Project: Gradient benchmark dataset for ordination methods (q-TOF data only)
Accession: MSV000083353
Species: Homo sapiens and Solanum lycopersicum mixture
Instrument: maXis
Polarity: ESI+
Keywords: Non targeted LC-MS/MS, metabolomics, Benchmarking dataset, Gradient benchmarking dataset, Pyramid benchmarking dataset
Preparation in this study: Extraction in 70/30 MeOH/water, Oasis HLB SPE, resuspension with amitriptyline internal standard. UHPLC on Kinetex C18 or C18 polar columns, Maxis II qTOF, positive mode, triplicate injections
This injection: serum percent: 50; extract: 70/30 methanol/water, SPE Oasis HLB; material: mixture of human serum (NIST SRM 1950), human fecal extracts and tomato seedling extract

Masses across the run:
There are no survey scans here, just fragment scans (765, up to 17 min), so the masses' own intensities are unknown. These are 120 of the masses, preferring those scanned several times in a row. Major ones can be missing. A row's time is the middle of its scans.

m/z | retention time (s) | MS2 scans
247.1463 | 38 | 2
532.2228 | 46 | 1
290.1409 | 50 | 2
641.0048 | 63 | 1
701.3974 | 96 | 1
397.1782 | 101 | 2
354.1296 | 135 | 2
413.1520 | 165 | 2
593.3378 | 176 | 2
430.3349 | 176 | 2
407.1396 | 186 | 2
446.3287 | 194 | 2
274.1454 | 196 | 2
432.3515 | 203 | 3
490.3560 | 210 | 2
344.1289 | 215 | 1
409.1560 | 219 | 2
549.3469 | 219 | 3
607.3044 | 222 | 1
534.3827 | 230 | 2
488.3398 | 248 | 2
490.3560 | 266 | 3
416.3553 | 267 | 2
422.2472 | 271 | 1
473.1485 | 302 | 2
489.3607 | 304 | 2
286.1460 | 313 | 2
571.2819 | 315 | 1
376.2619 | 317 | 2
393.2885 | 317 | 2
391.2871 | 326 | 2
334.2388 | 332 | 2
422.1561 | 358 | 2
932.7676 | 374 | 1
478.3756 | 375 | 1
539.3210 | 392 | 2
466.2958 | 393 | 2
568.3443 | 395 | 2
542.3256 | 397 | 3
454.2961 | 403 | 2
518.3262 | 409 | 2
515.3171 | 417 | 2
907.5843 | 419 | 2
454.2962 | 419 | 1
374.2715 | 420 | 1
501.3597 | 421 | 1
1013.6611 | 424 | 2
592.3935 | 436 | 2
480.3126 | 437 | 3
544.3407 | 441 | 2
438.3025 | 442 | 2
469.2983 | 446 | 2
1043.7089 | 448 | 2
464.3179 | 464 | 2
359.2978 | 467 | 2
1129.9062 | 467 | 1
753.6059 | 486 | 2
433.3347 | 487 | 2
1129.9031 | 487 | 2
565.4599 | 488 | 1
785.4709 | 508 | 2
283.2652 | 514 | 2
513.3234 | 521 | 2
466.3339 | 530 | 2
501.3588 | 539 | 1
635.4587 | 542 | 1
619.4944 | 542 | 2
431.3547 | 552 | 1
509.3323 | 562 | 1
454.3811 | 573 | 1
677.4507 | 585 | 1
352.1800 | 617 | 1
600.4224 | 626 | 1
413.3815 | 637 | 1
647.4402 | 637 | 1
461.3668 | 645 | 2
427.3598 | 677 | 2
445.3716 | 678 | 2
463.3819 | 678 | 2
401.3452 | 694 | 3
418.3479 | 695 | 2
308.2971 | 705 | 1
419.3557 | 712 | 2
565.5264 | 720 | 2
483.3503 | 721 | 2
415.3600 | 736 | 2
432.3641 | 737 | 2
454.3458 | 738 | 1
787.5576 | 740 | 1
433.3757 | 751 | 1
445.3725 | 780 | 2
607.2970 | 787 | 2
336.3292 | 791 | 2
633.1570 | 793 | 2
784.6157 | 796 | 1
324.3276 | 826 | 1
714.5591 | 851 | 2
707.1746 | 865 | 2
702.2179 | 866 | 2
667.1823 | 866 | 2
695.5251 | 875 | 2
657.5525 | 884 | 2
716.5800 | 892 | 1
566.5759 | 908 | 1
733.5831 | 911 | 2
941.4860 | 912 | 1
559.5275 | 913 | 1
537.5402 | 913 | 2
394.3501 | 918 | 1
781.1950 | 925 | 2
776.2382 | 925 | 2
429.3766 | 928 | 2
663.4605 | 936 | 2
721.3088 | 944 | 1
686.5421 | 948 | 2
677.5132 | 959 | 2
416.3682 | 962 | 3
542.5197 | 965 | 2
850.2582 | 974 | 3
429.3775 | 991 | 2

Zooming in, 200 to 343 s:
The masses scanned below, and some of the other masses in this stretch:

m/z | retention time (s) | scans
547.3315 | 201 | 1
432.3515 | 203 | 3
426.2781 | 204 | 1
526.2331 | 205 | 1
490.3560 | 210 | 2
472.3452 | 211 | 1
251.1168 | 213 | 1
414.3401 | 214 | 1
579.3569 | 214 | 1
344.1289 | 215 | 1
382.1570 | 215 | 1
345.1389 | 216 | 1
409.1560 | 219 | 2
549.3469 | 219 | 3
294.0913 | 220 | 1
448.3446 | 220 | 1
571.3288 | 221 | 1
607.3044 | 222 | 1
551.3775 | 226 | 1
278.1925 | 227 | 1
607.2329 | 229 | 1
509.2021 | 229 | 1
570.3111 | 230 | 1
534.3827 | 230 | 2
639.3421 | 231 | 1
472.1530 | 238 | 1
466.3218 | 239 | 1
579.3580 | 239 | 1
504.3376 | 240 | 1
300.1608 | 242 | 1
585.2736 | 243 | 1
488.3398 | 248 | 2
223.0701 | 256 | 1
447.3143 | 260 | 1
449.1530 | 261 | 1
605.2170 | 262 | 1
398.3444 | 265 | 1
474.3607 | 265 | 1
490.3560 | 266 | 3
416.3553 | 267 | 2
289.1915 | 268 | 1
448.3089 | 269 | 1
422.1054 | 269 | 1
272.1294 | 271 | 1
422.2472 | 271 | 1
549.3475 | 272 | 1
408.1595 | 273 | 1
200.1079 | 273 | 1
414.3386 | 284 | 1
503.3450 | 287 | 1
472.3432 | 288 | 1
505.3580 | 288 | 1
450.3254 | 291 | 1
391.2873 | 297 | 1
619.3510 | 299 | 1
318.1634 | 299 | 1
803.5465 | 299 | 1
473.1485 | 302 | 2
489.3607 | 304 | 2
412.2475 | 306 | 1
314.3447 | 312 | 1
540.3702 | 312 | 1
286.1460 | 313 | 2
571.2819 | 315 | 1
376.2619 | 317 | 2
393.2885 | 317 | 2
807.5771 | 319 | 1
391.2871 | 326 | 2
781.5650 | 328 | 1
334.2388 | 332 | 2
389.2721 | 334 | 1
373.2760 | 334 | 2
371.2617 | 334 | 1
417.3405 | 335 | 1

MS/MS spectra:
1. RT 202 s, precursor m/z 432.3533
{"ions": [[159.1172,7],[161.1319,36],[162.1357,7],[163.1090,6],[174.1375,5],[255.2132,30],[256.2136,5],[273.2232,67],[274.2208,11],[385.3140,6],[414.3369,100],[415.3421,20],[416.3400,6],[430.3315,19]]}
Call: Tentative formulas, best first: C24H50NO3S+ 0.43. Losses from the precursor: H2O to 414.3369. By mass alone: 161.1319 C12H17+.

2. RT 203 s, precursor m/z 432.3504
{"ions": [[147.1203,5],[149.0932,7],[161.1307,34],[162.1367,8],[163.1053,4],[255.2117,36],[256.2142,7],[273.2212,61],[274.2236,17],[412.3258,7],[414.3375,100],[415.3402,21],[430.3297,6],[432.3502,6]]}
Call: Composition C27H46NO3+; not identified further. This scan alone may not settle the call.

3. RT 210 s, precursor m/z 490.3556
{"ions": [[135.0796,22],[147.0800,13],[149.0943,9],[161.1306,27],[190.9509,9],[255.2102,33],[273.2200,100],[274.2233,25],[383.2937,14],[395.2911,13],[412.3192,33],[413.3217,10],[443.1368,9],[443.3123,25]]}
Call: Likely formula C29H47NO5 ([M+H]+, ion C29H48NO5+). Likely class: Steroids and steroid derivatives.
Ranked candidates for C29H47NO5 [M+H]+: CC(=O)OC1CC(CO)CNC12OC1CC3C4CCC5CC(O)CCC5(C)C4CCC3(C)C1C2C (in silico) (0.10) | not listed (0.90)
Fragment ions: m/z 443.3123 C28H43O4+ loss of CH5NO | m/z 412.3192 C27H42NO2+ loss of C2H6O3 | m/z 395.2911 C27H39O2+ | m/z 383.2937 C26H39O2+ | m/z 273.2200 C19H29O+ | m/z 255.2102 C19H27+ | m/z 147.0800 C10H11O+ | m/z 135.0796 C9H11O+

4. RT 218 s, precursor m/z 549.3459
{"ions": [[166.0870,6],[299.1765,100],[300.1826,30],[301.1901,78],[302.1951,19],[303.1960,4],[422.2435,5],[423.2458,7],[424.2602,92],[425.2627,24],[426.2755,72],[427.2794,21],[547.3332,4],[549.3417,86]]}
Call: Likely formula C32H44N4O4 ([M+H]+, ion C32H45N4O4+). Likely class: Tetrapyrroles and derivatives.
Fragment ions: m/z 549.3417 precursor | m/z 424.2602 C30H34NO+ | m/z 301.1901 C18H25N2O2+

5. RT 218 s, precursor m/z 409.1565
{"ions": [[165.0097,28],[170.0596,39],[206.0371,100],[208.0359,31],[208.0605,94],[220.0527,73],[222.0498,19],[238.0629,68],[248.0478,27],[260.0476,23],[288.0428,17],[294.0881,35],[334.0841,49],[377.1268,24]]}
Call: amlodipine, CCOC(=O)C1=C(COCCN)NC(C)=C(C(=O)OC)C1c1ccccc1Cl; C20H25ClN2O5, [M+H]+. No standard was run.

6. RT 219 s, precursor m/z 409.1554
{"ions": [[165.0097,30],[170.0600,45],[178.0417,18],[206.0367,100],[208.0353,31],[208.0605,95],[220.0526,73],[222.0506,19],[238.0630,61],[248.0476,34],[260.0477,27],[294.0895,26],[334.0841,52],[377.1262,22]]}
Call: amlodipine, CCOC(=O)C1=C(COCCN)NC(C)=C(C(=O)OC)C1c1ccccc1Cl; C20H25ClN2O5, [M+H]+. No standard was run.
Ranked candidates for C20H25ClN2O5 [M+H]+: amlodipine, CCOC(=O)C1=C(COCCN)NC(C)=C(C(=O)OC)C1c1ccccc1Cl (0.97) | not listed (0.03)
Fragment ions: m/z 377.1262 C19H22ClN2O4+ loss of CH4O | m/z 294.0895 C18H15ClN2+• | m/z 222.0506 C11H10O5+• | m/z 208.0353 C7H11ClNO4+ | m/z 206.0367 C11H9ClNO+ | m/z 178.0417 C10H9ClN+ | m/z 170.0600 C11H8NO+ | m/z 165.0097 C9H6ClO+

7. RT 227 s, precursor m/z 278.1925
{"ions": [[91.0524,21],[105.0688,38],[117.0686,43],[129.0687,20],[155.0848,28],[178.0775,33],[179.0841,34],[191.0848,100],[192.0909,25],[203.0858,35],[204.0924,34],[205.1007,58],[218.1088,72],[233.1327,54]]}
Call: Composition C20H24N+; not identified further. Likely class: Dibenzocycloheptenes.
Fragment ions: m/z 218.1088 C17H14+• | m/z 205.1007 C16H13+ loss of C4H11N | m/z 204.0924 C16H12+• | m/z 191.0848 C15H11+ loss of C5H13N | m/z 179.0841 C14H11+ loss of C6H13N | m/z 178.0775 C14H10+• | m/z 155.0848 C12H11+ | m/z 129.0687 C10H9+ | m/z 117.0686 C9H9+ | m/z 105.0688 C8H9+

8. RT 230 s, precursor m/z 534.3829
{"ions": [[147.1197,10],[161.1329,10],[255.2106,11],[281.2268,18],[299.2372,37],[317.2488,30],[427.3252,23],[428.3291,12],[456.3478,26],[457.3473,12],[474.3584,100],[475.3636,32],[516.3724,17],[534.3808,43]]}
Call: Composition C31H52NO6+; not identified further. This scan alone may not settle the call.

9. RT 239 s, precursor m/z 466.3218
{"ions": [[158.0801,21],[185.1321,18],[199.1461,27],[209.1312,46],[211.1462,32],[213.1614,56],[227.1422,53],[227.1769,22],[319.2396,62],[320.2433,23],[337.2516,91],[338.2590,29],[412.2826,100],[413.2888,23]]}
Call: [M+H]+ of C26H43NO6: glycocholic acid, CC(CCC(=O)NCC(=O)O)C1CCC2C3C(O)CC4CC(O)CCC4(C)C3CC(O)C12C, or an isomer much like it. Likely class: Steroids and steroid derivatives.
Ranked candidates for C26H43NO6 [M+H]+: glycocholic acid, CC(CCC(=O)NCC(=O)O)C1CCC2C3C(O)CC4CC(O)CCC4(C)C3CC(O)C12C (0.43) | not listed (0.57)
Fragment ions: m/z 412.2826 C26H38NO3+ loss of 3 H2O | m/z 338.2590 C24H34O+• | m/z 337.2516 C24H33O+ | m/z 319.2396 C24H31+ | m/z 227.1422 C16H19O+ | m/z 211.1462 C16H19+ | m/z 209.1312 C16H17+ | m/z 185.1321 C14H17+ | m/z 158.0801 C7H12NO3+

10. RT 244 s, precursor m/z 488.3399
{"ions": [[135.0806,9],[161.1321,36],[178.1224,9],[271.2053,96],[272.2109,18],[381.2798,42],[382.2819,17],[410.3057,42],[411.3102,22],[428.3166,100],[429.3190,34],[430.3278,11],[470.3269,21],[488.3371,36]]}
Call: Likely formula C29H45NO5 ([M+H]+, ion C29H46NO5+).

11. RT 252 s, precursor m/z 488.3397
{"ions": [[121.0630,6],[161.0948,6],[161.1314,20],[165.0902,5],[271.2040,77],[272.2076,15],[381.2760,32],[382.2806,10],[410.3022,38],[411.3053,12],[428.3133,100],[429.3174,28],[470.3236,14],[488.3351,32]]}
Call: Likely formula C29H45NO5 ([M+H]+, ion C29H46NO5+). Likely class: Steroids and steroid derivatives.
Fragment ions: m/z 488.3351 precursor | m/z 470.3236 C29H44NO4+ loss of H2O | m/z 428.3133 C27H42NO3+ loss of C2H4O2 | m/z 410.3022 C27H40NO2+ loss of C2H6O3 | m/z 381.2760 C26H37O2+ | m/z 271.2040 C19H27O+ | m/z 165.0902 C10H13O2+ | m/z 161.1314 C12H17+ | m/z 161.0948 C11H13O+

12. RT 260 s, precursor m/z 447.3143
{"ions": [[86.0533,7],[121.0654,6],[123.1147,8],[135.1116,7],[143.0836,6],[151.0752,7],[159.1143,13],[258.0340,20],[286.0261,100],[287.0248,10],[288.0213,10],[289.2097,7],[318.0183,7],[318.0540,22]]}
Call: Ion formula probably C27H43O5+. May be an in-source fragment. Much of the strong signal is not assigned to this ion.

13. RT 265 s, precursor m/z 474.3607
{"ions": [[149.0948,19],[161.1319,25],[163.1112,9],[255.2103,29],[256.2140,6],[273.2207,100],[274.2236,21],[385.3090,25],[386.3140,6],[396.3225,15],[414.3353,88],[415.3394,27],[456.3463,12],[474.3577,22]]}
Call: Composition C29H48NO4+; not identified further. Likely class: Steroids and steroid derivatives.
Fragment ions: m/z 474.3577 precursor | m/z 456.3463 C29H46NO3+ loss of H2O | m/z 414.3353 C27H44NO2+ loss of C2H4O2 | m/z 396.3225 C27H42NO+ loss of C2H6O3 | m/z 385.3090 C26H41O2+ loss of C3H7NO2 | m/z 273.2207 C19H29O+ | m/z 255.2103 C19H27+ | m/z 163.1112 C11H15O+ | m/z 161.1319 C12H17+ | m/z 149.0948 C10H13O+

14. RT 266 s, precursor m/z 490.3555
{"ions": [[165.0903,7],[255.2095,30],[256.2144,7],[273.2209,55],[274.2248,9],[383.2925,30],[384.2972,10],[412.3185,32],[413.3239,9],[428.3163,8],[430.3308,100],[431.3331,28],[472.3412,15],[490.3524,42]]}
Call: Likely formula C29H47NO5 ([M+H]+, ion C29H48NO5+). Likely class: Steroids and steroid derivatives.
Ranked candidates for C29H47NO5 [M+H]+: CC(=O)OC1CC(CO)CNC12OC1CC3C4CCC5CC(O)CCC5(C)C4CCC3(C)C1C2C (in silico) (0.15) | CC(=O)OC1CCC2(C)C(CCC3C2CCC2(C)C3CC3OC4(NCC(CO)CC4O)C(C)C32)C1 (in silico) (0.03) | not listed (0.82)
Fragment ions: m/z 490.3524 precursor | m/z 472.3412 C29H46NO4+ loss of H2O | m/z 430.3308 C27H44NO3+ loss of C2H4O2 | m/z 412.3185 C27H42NO2+ loss of C2H6O3 | m/z 383.2925 C26H39O2+ | m/z 273.2209 C19H29O+ | m/z 255.2095 C19H27+ | m/z 165.0903 C10H13O2+

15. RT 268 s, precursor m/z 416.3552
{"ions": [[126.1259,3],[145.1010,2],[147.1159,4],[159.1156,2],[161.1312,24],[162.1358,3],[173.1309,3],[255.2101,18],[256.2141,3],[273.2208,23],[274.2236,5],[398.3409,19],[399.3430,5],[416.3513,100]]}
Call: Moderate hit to Tomatidine, CC1CCC2(NC1)OC1CC3C4CCC5CC(O)CCC5(C)C4CCC3(C)C1C2C; C27H45NO2 as [M+H]+. The formula is firmer than the structure. Class: Steroids and steroid derivatives.
Fragment ions: m/z 416.3513 precursor | m/z 398.3409 C27H44NO+ loss of H2O | m/z 273.2208 C19H29O+ | m/z 255.2101 C19H27+ | m/z 161.1312 C12H17+ | m/z 159.1156 C12H15+ | m/z 147.1159 C11H15+ | m/z 145.1010 C11H13+

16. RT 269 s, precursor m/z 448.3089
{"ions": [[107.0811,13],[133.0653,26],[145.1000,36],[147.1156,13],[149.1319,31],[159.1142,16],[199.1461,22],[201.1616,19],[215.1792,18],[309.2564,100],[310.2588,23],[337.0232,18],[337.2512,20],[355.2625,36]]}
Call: Composition C26H42NO5+; not identified further. Likely class: Steroids and steroid derivatives.
Fragment ions: m/z 355.2625 C24H35O2+ loss of C2H7NO3 | m/z 337.2512 C24H33O+ | m/z 309.2564 C23H33+ | m/z 215.1792 C16H23+ | m/z 149.1319 C11H17+ | m/z 147.1156 C11H15+ | m/z 145.1000 C11H13+

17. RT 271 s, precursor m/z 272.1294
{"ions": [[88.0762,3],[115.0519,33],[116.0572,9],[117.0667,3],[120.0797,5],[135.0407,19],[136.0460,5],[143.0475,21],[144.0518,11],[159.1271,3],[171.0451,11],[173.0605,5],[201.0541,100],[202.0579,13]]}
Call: [M+H]+, C16H17NO3, O=C(C=CC=Cc1ccc2c(c1)OCO2)N1CCCC1, Piperyline [level 2]. Class: Benzodioxoles.
Fragment ions: m/z 201.0541 C12H9O3+ (piece *C(=O)C=CC=Cc1ccc2c(c1)OCO2) | m/z 143.0475 C10H7O+

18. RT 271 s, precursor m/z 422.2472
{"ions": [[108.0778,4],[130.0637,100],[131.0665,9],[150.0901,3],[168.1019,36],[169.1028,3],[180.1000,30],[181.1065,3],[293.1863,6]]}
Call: Likely formula C25H31N3O3 ([M+H]+, ion C25H32N3O3+).
Fragment ions: m/z 168.1019 C9H14NO2+ | m/z 130.0637 C9H8N+

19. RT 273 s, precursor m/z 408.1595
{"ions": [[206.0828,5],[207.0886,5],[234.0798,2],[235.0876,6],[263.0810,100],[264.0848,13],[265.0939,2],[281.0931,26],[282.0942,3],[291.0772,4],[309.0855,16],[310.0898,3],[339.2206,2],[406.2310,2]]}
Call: Likely formula C22H21N3O5 ([M+H]+, ion C22H22N3O5+).
Ranked candidates for C22H21N3O5 [M+H]+: CC(C)C(NC(=O)c1cc2c([nH]c3ccccc32)c(-c2ccc(CO)o2)n1)C(=O)O (in silico) (0.23) | not listed (0.77)
Fragment ions: m/z 309.0855 C17H13N2O4+ loss of C5H9NO | m/z 281.0931 C19H11N3+• | m/z 263.0810 C16H11N2O2+

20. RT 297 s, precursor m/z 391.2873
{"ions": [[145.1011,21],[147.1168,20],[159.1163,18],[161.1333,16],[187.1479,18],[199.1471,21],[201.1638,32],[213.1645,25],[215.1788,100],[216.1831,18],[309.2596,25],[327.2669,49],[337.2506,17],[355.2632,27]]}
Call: [M+H]+, C24H38O4, CC(CCC(=O)O)C1CCC2C3CCC4CC(O)CCC4(C)C3CC(=O)C12C, 12-Ketolithocholic acid [level 2]. Belongs to Lipids and lipid-like molecules > Steroids and steroid derivatives.
Fragment ions: m/z 337.2506 C24H33O+ loss of 3 H2O | m/z 327.2669 C23H35O+ loss of CH2O2 + H2O | m/z 215.1788 C16H23+ | m/z 201.1638 C15H21+ | m/z 199.1471 C15H19+ | m/z 187.1479 C14H19+ | m/z 159.1163 C12H15+ | m/z 147.1168 C11H15+ | m/z 145.1011 C11H13+

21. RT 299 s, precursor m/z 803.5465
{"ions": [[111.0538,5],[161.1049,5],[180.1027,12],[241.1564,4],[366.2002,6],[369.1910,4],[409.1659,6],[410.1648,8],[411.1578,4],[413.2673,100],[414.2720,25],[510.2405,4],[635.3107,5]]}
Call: Comes out with scan 20, and the two masses fit one molecule, C24H38O4, as [M+H]+ there and [2M+Na]+ here. That would make the ion C48H76NaO8+.
Fragment ions: m/z 413.2673 C26H37O4+

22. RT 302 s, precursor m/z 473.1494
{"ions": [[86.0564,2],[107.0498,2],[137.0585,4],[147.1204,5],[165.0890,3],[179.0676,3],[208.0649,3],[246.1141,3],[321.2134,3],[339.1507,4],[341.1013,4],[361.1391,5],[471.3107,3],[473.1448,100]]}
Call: Ion formula probably C22H27ClN2NaO6+. Another ion of the same compound would help confirm this.
Fragment ions: m/z 473.1448 precursor | m/z 341.1013 C17H19ClN2NaO2+ | m/z 339.1507 C14H24N2NaO6+ | m/z 208.0649 C12H13ClO+• | m/z 179.0676 C8H12NaO3+ | m/z 137.0585 C8H9O2+

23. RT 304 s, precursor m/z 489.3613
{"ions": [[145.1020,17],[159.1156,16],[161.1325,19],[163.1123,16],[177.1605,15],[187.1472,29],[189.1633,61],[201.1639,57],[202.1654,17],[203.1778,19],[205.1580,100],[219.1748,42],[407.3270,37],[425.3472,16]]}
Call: [M+H]+ of C30H48O5: euscaphic acid, CC1CCC2(C(=O)O)CCC3(C)C(=CCC4C5(C)CC(O)C(O)C(C)(C)C5CCC43C)C2C1(C)O, or an isomer much like it.

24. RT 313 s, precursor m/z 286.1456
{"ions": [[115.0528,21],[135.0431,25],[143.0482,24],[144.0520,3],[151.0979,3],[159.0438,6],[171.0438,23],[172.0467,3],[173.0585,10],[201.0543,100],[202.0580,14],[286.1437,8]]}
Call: [M+H]+, C17H19NO3, O=C(C=CC=Cc1ccc2c(c1)OCO2)N1CCCCC1, Piperine [level 2]. Compound class: Alkaloids and derivatives.
Fragment ions: m/z 286.1437 precursor | m/z 201.0543 C12H9O3+ (piece *C(=O)C=CC=Cc1ccc2c(c1)OCO2) | m/z 173.0585 C11H9O2+ (piece *C=CC=Cc1ccc2c(c1)OCO2) | m/z 171.0438 C11H7O2+ | m/z 159.0438 C10H7O2+ | m/z 143.0482 C10H7O+ | m/z 135.0431 C8H7O2+ | m/z 115.0528 C9H7+

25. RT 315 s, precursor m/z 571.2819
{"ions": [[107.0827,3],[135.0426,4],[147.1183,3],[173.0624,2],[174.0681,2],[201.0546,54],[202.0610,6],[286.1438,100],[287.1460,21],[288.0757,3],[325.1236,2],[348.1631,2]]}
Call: Composition C34H39N2O6+; not identified further. Likely class: Benzodioxoles.
Fragment ions: m/z 286.1438 C17H20NO3+ | m/z 201.0546 C12H9O3+ | m/z 135.0426 C8H7O2+

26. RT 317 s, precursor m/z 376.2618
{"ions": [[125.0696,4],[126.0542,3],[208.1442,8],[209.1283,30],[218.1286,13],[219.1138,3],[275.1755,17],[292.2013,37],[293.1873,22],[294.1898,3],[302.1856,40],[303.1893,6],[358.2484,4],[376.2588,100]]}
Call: Composition C21H34N3O3+; not identified further. Likely class: Benzene and substituted derivatives.
Fragment ions: m/z 376.2588 precursor | m/z 358.2484 C21H32N3O2+ loss of H2O | m/z 302.1856 C17H24N3O2+ loss of C4H10O | m/z 292.2013 C16H26N3O2+ loss of C5H8O | m/z 218.1286 C12H16N3O+ | m/z 209.1283 C11H17N2O2+ | m/z 208.1442 C11H18N3O+ | m/z 126.0542 C6H8NO2+ | m/z 125.0696 C6H9N2O+

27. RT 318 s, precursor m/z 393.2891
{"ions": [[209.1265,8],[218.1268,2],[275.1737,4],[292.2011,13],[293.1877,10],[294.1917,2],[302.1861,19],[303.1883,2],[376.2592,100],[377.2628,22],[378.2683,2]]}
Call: [M+NH4]+ of C21H33N3O3; a weak lead is CC(C)(C)C(=O)Nc1cc(NC(=O)C(C)(C)C)cc(NC(=O)C(C)(C)C)c1 or something close to it. Likely class: Benzene and substituted derivatives.
Ranked candidates for C21H33N3O3 [M+NH4]+: CC(C)(C)C(=O)Nc1cc(NC(=O)C(C)(C)C)cc(NC(=O)C(C)(C)C)c1 (0.39) | N-[3,5-bis(2-methylbutanoylamino)phenyl]-2-methylbutanamide, CCC(C)C(=O)Nc1cc(NC(=O)C(C)CC)cc(NC(=O)C(C)CC)c1 (0.05) | not listed (0.56)
Fragment ions: m/z 376.2592 C21H34N3O3+ loss of NH3 | m/z 302.1861 C19H26O3+• | m/z 292.2011 C16H26N3O2+ | m/z 275.1737 C16H23N2O2+ | m/z 209.1265 C11H17N2O2+

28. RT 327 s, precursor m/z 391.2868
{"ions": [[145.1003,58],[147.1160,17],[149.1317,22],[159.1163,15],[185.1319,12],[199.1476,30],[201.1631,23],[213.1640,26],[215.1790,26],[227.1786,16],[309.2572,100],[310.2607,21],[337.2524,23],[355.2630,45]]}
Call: [M+H]+, C24H38O4, CC(CCC(=O)O)C1CCC2C3CCC4CC(O)CCC4(C)C3CC(=O)C12C, 12-Ketolithocholic acid [level 2]. (Steroids and steroid derivatives).
Fragment ions: m/z 355.2630 C24H35O2+ loss of 2 H2O | m/z 337.2524 C24H33O+ loss of 3 H2O | m/z 309.2572 C23H33+ | m/z 227.1786 C17H23+ | m/z 215.1790 C16H23+ | m/z 201.1631 C15H21+ | m/z 199.1476 C15H19+ | m/z 185.1319 C14H17+ | m/z 159.1163 C12H15+ | m/z 149.1317 C11H17+ | m/z 147.1160 C11H15+ | m/z 145.1003 C11H13+

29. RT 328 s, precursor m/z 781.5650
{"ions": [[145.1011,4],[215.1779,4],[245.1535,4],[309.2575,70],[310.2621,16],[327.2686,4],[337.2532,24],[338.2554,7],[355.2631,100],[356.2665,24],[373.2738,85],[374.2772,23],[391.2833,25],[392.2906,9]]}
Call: Appears at about the same time as scan 28, and together they fit one molecule, C24H38O4, as [M+H]+ there and [2M+H]+ here. That would make the ion C48H77O8+.
Fragment ions: m/z 391.2833 C24H39O4+ | m/z 355.2631 C24H35O2+ | m/z 309.2575 C23H33+ | m/z 245.1535 C16H21O2+ | m/z 145.1011 C11H13+

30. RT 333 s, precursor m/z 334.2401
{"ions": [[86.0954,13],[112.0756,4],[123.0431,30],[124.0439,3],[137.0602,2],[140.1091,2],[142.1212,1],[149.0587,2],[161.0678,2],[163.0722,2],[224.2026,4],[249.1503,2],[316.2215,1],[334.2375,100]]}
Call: Likely formula C20H31NO3 ([M+H]+, ion C20H32NO3+). Likely class: Piperidines.
Ranked candidates for C20H31NO3 [M+H]+: O=C(CCCCCCCCc1ccc(O)c(O)c1)N1CCCCC1 (in silico) (0.23) | not listed (0.77)
Fragment ions: m/z 334.2375 precursor | m/z 149.0587 C9H9O2+ | m/z 142.1212 C8H16NO+ | m/z 123.0431 C7H7O2+ | m/z 112.0756 C6H10NO+ | m/z 86.0954 C5H12N+

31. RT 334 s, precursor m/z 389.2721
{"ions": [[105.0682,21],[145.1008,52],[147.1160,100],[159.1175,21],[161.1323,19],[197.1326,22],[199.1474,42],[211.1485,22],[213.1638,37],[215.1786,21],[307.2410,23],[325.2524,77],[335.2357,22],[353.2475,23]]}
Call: Composition C24H37O4+; not identified further. Likely class: Steroids and steroid derivatives.
Fragment ions: m/z 353.2475 C24H33O2+ loss of 2 H2O | m/z 335.2357 C24H31O+ loss of 3 H2O | m/z 325.2524 C23H33O+ loss of CH2O2 + H2O | m/z 307.2410 C23H31+ | m/z 215.1786 C16H23+ | m/z 199.1474 C15H19+ | m/z 161.1323 C12H17+ | m/z 147.1160 C11H15+ | m/z 145.1008 C11H13+

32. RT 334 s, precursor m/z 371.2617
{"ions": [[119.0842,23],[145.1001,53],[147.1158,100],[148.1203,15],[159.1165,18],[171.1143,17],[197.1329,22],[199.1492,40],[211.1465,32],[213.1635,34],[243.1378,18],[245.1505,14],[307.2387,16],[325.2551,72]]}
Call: Composition C24H35O3+; not identified further. Another ion of the same compound would help confirm this.
Fragment ions: m/z 243.1378 C16H19O2+ | m/z 213.1635 C16H21+ | m/z 211.1465 C16H19+ | m/z 159.1165 C12H15+ | m/z 147.1158 C11H15+ | m/z 145.1001 C11H13+ | m/z 119.0842 C9H11+

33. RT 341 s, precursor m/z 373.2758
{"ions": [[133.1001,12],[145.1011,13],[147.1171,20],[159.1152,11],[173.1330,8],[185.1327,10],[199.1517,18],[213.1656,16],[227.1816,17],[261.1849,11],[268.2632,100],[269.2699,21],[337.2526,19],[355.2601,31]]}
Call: Composition C24H37O3+; not identified further.

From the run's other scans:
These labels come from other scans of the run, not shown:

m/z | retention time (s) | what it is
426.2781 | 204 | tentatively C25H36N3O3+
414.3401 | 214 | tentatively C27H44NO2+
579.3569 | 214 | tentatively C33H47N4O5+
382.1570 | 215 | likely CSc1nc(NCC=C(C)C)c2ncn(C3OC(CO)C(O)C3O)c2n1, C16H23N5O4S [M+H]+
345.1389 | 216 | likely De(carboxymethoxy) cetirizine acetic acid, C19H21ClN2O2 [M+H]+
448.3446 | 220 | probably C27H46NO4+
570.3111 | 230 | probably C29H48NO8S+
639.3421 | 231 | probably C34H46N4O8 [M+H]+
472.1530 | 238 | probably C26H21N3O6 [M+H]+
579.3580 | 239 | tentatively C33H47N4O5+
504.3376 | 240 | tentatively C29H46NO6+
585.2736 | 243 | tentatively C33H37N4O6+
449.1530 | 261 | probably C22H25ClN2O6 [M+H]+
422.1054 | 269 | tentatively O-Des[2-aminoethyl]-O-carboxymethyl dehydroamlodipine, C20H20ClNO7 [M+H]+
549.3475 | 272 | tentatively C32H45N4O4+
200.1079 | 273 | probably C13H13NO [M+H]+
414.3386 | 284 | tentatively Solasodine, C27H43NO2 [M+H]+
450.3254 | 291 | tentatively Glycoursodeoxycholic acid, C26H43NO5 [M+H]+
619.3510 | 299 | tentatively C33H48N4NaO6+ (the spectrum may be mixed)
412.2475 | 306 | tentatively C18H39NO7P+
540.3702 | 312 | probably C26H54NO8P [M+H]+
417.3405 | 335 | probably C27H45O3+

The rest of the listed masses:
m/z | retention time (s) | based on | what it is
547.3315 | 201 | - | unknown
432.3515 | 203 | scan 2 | probably C27H46NO3+
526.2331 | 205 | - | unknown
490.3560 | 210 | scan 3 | probably C29H47NO5 [M+H]+
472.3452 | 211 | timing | probably [M+H-H2O]+ of the molecule that gives 490.3560 (C29H47NO5)
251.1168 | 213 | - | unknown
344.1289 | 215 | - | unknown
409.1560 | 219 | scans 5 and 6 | likely amlodipine, C20H25ClN2O5 [M+H]+
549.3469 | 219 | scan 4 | probably C32H44N4O4 [M+H]+
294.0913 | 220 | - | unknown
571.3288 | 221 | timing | probably [M+Na]+ of the molecule that gives 549.3469 (C32H44N4O4)
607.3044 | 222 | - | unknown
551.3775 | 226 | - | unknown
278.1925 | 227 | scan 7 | C20H24N+
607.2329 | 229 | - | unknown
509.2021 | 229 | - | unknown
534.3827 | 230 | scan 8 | probably C31H52NO6+
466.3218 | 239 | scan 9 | glycocholic acid or an isomer, C26H43NO6 [M+H]+
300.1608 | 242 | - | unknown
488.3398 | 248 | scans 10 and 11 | probably C29H45NO5 [M+H]+
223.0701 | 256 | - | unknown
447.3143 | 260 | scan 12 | tentatively C27H43O5+ (the spectrum may be mixed)
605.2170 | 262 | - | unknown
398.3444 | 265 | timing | probably [M+H-H2O]+ of the molecule that gives 416.3553 (tentatively Tomatidine or an isomer)
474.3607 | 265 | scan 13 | C29H48NO4+
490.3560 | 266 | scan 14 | probably C29H47NO5 [M+H]+
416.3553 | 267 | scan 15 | tentatively Tomatidine or an isomer, C27H45NO2 [M+H]+
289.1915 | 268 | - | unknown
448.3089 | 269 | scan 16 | C26H42NO5+
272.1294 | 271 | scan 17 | putatively Piperyline, C16H17NO3 [M+H]+
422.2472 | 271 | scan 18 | probably C25H31N3O3 [M+H]+
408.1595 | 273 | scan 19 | probably C22H21N3O5 [M+H]+
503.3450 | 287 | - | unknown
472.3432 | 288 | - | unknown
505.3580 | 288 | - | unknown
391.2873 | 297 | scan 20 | putatively 12-Ketolithocholic acid, C24H38O4 [M+H]+
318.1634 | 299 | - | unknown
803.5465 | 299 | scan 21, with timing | probably [2M+Na]+ of the molecule that gives 391.2873 (putatively 12-Ketolithocholic acid)
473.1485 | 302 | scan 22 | tentatively C22H27ClN2NaO6+
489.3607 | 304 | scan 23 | likely euscaphic acid or an isomer, C30H48O5 [M+H]+
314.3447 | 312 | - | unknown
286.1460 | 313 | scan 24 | putatively Piperine, C17H19NO3 [M+H]+
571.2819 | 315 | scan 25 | C34H39N2O6+
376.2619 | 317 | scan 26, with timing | probably [M+H]+ of the molecule that gives 393.2885 (C21H33N3O3), usually a lab contaminant
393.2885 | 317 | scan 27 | tentatively CC(C)(C)C(=O)Nc1cc(NC(=O)C(C)(C)C)cc(NC(=O)C(C)(C)C)c1 or an isomer, C21H33N3O3 [M+NH4]+, usually a lab contaminant
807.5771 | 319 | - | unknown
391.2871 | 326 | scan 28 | putatively 12-Ketolithocholic acid, C24H38O4 [M+H]+
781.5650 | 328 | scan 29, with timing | probably [2M+H]+ of the molecule that gives 391.2871 (putatively 12-Ketolithocholic acid)
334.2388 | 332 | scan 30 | probably C20H31NO3 [M+H]+
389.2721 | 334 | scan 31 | C24H37O4+
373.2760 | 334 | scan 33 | probably C24H37O3+
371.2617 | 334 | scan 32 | probably C24H35O3+

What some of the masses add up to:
- At 210 s, 2 masses probably come from one molecule, C29H47NO5: 490.3560 [M+H]+ and 472.3452 [M+H-H2O]+.
- At 219 s, 2 masses probably come from one molecule, C32H44N4O4: 549.3469 [M+H]+ and 571.3288 [M+Na]+.
- At 267 s, 2 masses probably come from one molecule, tentatively Tomatidine or an isomer (C27H45NO2): 416.3553 [M+H]+ and 398.3444 [M+H-H2O]+.
- At 297 s, 2 masses probably come from one molecule, putatively 12-Ketolithocholic acid (C24H38O4): 391.2873 [M+H]+ and 803.5465 [2M+Na]+.
- At 317 s, 2 masses probably come from one molecule, tentatively CC(C)(C)C(=O)Nc1cc(NC(=O)C(C)(C)C)cc(NC(=O)C(C)(C)C)c1 or an isomer (C21H33N3O3), usually a lab contaminant: 393.2885 [M+NH4]+ and 376.2619 [M+H]+.
- At 326 s, 2 masses probably come from one molecule, putatively 12-Ketolithocholic acid (C24H38O4): 391.2871 [M+H]+ and 781.5650 [2M+H]+.